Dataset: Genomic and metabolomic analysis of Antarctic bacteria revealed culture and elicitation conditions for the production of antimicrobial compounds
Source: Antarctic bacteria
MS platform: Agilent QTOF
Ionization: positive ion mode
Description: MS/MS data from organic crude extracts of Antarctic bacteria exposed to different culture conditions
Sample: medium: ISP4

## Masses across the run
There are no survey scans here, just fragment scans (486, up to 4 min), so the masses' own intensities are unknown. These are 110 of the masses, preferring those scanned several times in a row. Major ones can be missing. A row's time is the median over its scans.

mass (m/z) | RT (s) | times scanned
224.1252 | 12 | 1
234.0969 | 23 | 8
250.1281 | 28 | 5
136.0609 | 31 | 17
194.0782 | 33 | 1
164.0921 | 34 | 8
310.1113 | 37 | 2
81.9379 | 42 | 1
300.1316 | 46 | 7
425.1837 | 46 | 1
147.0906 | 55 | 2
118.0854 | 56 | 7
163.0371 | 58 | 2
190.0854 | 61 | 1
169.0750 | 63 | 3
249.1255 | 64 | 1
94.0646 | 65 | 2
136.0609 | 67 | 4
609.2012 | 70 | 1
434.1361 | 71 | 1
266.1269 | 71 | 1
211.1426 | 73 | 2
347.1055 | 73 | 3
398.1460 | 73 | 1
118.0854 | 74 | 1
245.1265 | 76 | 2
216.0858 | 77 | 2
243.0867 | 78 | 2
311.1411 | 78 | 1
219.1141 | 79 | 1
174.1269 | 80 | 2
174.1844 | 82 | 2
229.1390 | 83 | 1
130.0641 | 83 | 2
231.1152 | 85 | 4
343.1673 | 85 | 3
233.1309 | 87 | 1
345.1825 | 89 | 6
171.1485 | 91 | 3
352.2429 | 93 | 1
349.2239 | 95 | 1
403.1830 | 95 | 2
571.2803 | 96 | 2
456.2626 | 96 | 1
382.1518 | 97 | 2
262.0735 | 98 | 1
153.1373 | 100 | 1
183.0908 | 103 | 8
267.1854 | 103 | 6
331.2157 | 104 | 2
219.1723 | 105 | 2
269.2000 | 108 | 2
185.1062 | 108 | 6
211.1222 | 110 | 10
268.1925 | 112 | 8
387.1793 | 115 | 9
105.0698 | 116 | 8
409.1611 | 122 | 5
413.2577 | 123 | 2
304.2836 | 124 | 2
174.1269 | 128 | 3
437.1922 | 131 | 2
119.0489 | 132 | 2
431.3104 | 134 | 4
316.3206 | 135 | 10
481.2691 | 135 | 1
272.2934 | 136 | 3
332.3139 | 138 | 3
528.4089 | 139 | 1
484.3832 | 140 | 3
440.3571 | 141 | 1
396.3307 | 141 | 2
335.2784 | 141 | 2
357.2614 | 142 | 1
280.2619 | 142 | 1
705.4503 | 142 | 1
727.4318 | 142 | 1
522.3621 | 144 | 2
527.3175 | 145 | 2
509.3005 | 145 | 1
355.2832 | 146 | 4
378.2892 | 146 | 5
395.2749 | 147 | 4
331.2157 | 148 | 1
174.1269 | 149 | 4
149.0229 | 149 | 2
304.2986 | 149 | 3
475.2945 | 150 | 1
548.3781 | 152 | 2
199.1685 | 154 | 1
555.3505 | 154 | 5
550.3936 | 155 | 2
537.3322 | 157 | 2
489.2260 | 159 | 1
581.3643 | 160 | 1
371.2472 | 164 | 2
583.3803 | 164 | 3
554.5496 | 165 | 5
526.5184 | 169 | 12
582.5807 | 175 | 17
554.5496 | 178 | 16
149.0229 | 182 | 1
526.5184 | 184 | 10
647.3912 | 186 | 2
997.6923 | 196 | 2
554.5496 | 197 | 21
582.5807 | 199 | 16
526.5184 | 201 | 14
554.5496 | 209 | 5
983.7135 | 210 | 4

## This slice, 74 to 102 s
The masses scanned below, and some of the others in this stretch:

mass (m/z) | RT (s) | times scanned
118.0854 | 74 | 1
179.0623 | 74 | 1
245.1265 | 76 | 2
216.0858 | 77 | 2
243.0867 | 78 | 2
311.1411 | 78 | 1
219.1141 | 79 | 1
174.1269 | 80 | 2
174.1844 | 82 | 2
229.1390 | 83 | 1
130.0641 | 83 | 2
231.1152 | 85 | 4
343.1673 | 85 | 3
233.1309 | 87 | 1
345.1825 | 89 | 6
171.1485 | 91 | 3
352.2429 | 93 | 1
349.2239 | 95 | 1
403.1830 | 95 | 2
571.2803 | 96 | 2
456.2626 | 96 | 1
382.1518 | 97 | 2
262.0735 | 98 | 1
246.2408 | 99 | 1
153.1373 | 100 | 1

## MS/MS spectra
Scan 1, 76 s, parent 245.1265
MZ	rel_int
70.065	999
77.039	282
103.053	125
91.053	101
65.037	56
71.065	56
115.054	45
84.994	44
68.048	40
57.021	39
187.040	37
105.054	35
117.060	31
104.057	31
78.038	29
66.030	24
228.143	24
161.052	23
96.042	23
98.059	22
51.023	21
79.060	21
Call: [M+H]+ of C14H16N2O2; a weak lead is cyclo(L-Phe-D-Pro), O=C1NC(Cc2ccccc2)C(=O)N2CCCC12 or something close to it.
Annotated peaks: m/z 68.048 C4H6N+ | m/z 70.065 C4H8N+ | m/z 77.039 C6H5+ | m/z 91.053 C7H7+ | m/z 103.053 C8H7+ | m/z 115.054 C9H7+

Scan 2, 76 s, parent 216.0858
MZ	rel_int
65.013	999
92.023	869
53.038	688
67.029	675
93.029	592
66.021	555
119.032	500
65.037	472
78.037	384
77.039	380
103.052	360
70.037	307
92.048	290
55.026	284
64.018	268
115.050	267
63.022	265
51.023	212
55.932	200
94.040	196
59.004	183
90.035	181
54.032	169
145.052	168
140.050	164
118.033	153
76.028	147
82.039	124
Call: Neutral losses: C6H10O5 to 54.032. Fragments with one fitting formula: 77.039 C6H5+, 67.029 C3H3N2+, 54.032 C3H4N+. No confident formula. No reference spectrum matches.

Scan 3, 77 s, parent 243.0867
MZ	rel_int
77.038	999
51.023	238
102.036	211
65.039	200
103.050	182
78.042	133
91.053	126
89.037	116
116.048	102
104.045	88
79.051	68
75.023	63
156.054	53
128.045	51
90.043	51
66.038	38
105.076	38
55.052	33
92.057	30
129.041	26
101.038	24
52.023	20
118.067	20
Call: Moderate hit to lumichrome, Cc1cc2nc3[nH]c(=O)[nH]c(=O)c3nc2cc1C; C12H10N4O2 as [M+H]+. The formula is firmer than the structure.
Annotated peaks: m/z 51.023 C4H3+ | m/z 65.039 C5H5+ | m/z 77.038 C6H5+ | m/z 89.037 C7H5+ | m/z 91.053 C7H7+ | m/z 101.038 C8H5+ | m/z 116.048 C8H6N+ | m/z 128.045 C4H6N3O2+ | m/z 156.054 C9H6N3+ loss of C3H5NO2

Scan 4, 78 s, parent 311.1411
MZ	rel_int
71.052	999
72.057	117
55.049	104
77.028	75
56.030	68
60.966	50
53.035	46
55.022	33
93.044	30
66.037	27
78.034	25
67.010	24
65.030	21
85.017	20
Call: Tentative composition C18H19N2O3+. This scan alone may not settle the call. Much of the strong signal is not assigned to this ion.

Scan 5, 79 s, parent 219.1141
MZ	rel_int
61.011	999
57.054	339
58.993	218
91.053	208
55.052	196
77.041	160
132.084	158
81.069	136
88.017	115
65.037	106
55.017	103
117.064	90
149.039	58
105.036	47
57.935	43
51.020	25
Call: Fragments with one fitting formula: 117.064 C4H9N2O2+, 55.017 C3H3O+. No confident formula. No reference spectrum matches.

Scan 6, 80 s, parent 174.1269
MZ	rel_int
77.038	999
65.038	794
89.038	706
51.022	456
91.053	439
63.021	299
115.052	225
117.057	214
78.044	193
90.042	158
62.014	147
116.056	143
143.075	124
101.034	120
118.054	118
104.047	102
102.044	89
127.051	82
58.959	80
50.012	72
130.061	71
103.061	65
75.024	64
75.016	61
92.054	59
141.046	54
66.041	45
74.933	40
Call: [M+H]+ of C12H15N; best candidate, uncertain: 2,2,4-Trimethyl-1,2-dihydroquinoline, CC1=CC(C)(C)Nc2ccccc21.
Possible structures for C12H15N [M+H]+ (probability): 2,2,4-Trimethyl-1,2-dihydroquinoline, CC1=CC(C)(C)Nc2ccccc21 (0.55) | none of these (0.45)
Annotated peaks: m/z 51.022 C4H3+ | m/z 63.021 C5H3+ | m/z 65.038 C5H5+ | m/z 77.038 C6H5+ loss of C6H11N | m/z 89.038 C7H5+ loss of C5H11N | m/z 91.053 C7H7+ loss of C5H9N | m/z 115.052 C9H7+ loss of C3H9N

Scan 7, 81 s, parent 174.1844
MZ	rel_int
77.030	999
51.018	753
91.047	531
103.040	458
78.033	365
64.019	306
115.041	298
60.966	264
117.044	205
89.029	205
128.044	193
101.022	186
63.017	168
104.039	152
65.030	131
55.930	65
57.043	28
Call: Tentative composition C10H24NO+. Much of the strong signal is not assigned to this ion.

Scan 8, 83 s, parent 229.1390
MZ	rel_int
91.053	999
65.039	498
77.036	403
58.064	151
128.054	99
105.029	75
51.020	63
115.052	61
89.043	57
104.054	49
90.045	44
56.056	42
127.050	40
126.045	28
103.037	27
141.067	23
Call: Fragments with one fitting formula: 65.039 C5H5+. No confident formula. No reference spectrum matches.

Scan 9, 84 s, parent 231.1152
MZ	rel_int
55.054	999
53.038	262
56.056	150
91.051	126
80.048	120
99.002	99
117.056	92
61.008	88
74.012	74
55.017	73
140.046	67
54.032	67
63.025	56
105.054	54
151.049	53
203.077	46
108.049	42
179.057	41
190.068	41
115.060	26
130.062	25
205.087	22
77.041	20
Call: C16H16Na+; most likely C8H8 as [2M+Na]+. No structure assigned. Another ion of the same compound would help confirm this.
Annotated peaks: m/z 53.038 C4H5+ | m/z 55.054 C4H7+

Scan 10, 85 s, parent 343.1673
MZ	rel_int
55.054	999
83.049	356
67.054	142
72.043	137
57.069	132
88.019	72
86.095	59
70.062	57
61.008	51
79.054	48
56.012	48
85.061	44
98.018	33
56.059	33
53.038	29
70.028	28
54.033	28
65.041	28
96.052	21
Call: Tentative composition C16H27N2O4S+.
Annotated peaks: m/z 55.054 C4H7+ | m/z 56.012 C2H2NO+ | m/z 57.069 C4H9+ | m/z 67.054 C5H7+ | m/z 72.043 C3H6NO+ | m/z 79.054 C6H7+ | m/z 83.049 C5H7O+ | m/z 86.095 C5H12N+

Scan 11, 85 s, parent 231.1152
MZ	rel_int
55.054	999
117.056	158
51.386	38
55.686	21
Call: C16H16Na+; most likely C8H8 as [2M+Na]+. No structure assigned. Another ion of the same compound would help confirm this.
Annotated peaks: m/z 55.054 C4H7+

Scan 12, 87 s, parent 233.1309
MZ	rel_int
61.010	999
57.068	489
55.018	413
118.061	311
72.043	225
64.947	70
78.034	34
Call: Candidate ion formulas, none certain: C10H21N2O2S+ 0.74. Top candidate: [M+H]+ of C10H20N2O2S. If C10H21N2O2S+: assigned ions: 72.043 C3H6NO+, 61.010 C2H5S+, 57.068 C4H9+, 55.018 C3H3O+. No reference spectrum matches.

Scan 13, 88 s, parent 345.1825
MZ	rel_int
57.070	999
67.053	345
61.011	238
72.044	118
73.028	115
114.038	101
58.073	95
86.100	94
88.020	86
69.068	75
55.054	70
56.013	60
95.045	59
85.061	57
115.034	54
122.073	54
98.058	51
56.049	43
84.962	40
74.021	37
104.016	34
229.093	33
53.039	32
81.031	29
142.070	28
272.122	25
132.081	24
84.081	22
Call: Fragments with one fitting formula: 73.028 C3H5O2+, 72.044 C3H6NO+, 57.070 C4H9+, 56.013 C2H2NO+, 55.054 C4H7+. Candidate ion formulas, none certain: C16H29N2O4S+ 0.14. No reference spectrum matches.

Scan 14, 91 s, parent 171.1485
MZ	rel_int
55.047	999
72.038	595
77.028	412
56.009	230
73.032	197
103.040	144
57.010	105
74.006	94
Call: Composition C9H19N2O+; not identified further. This scan alone may not settle the call. Much of the strong signal is not assigned to this ion.

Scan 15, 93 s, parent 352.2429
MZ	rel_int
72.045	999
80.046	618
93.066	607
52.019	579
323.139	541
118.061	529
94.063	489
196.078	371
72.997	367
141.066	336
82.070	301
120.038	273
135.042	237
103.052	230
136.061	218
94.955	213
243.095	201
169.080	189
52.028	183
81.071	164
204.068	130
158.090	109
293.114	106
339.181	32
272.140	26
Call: Fragments with one fitting formula: 81.071 C6H9+, 72.045 C3H6NO+, 52.019 C3H2N+. No confident formula. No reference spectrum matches.

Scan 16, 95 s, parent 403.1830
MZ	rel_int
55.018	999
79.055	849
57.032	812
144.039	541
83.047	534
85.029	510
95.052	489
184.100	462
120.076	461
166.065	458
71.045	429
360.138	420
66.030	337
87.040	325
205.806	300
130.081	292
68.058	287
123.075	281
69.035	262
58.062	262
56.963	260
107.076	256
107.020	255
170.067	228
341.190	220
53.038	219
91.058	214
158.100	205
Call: Fragments with one fitting formula: 85.029 C4H5O2+, 79.055 C6H7+, 57.032 C3H5O+, 55.018 C3H3O+. No confident formula. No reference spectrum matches.

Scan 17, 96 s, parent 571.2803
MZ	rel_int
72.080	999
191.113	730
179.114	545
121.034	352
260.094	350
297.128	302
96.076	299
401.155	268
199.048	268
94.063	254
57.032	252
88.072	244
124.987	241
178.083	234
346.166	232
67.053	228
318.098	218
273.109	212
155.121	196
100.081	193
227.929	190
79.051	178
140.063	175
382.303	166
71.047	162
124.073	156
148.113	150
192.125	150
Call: Fragments with one fitting formula: 72.080 C4H10N+, 57.032 C3H5O+. No confident formula. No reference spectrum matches.

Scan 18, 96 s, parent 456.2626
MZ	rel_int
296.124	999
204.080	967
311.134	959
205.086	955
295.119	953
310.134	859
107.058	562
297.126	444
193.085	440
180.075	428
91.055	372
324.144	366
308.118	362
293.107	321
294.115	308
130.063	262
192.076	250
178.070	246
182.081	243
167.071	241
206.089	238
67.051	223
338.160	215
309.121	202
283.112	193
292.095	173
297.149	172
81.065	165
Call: Fragments with one fitting formula: 91.055 C7H7+. Commonly read as 91.055 (benzyl or tropylium), though other structures fit. No confident formula. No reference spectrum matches.

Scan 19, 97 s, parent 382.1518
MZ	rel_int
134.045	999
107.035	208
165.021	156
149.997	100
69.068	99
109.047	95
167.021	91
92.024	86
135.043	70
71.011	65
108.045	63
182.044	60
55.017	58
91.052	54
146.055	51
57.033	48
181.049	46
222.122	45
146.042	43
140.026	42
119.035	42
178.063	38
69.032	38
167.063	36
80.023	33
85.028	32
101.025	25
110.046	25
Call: [M+H]+ of C16H23N5O4S; best candidate, uncertain: CSc1nc(NCC=C(C)C)c2ncn(C3OC(CO)C(O)C3O)c2n1.
Possible structures for C16H23N5O4S [M+H]+ (probability): CSc1nc(NCC=C(C)C)c2ncn(C3OC(CO)C(O)C3O)c2n1 (0.61) | none of these (0.39)
Annotated peaks: m/z 55.017 C3H3O+ | m/z 57.033 C3H5O+ | m/z 92.024 C4H2N3+ | m/z 108.045 C6H6NO+ | m/z 119.035 C5H3N4+ | m/z 135.043 C8H7O2+ | m/z 146.055 C4H8N3O3+ | m/z 222.122 C11H16N3O2+

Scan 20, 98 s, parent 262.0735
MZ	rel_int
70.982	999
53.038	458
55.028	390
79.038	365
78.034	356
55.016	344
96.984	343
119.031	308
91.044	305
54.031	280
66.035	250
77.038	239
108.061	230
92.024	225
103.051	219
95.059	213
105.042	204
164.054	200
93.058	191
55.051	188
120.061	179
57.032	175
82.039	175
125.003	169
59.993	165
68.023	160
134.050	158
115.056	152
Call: Fragments with one fitting formula: 79.038 C2H7O3+, 78.034 C5H4N+, 68.023 C2H2N3+, 55.028 C2H3N2+. No confident formula. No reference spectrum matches.

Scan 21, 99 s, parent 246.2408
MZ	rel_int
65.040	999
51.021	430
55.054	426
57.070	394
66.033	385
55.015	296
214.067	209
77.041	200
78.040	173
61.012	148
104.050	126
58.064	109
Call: Tentative composition C14H32NO2+. This scan alone may not settle the call.

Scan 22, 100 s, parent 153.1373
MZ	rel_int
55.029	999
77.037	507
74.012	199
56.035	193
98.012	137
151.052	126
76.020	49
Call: Tentative composition C9H17N2+. Another ion of the same compound would help confirm this.
Annotated peaks: m/z 55.029 C2H3N2+ loss of C7H14 | m/z 77.037 C6H5+

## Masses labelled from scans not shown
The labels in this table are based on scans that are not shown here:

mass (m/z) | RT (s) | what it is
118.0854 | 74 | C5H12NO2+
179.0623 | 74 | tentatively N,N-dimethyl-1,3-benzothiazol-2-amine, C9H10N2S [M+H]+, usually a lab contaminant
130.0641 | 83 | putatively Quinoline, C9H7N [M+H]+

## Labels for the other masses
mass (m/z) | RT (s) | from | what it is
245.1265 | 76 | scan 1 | tentatively cyclo(L-Phe-D-Pro) or an isomer, C14H16N2O2 [M+H]+
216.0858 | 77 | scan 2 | unassigned
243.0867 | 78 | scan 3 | tentatively lumichrome or an isomer, C12H10N4O2 [M+H]+
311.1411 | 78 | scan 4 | tentatively C18H19N2O3+ (the spectrum may be mixed)
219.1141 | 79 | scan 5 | unassigned
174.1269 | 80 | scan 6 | tentatively 2,2,4-Trimethyl-1,2-dihydroquinoline, C12H15N [M+H]+, usually a lab contaminant
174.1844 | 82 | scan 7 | tentatively C10H24NO+ (the spectrum may be mixed)
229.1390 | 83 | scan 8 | unassigned
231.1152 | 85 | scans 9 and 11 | probably C8H8 [2M+Na]+
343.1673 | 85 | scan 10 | tentatively C16H27N2O4S+
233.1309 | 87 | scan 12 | unassigned
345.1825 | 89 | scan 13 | unassigned
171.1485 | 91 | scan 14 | probably C9H19N2O+ (the spectrum may be mixed)
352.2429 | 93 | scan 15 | unassigned
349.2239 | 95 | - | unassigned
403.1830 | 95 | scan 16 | unassigned
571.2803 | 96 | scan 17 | unassigned
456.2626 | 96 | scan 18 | unassigned
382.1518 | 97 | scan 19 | tentatively CSc1nc(NCC=C(C)C)c2ncn(C3OC(CO)C(O)C3O)c2n1, C16H23N5O4S [M+H]+
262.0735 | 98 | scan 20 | unassigned
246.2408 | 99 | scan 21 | tentatively C14H32NO2+
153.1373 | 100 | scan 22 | tentatively C9H17N2+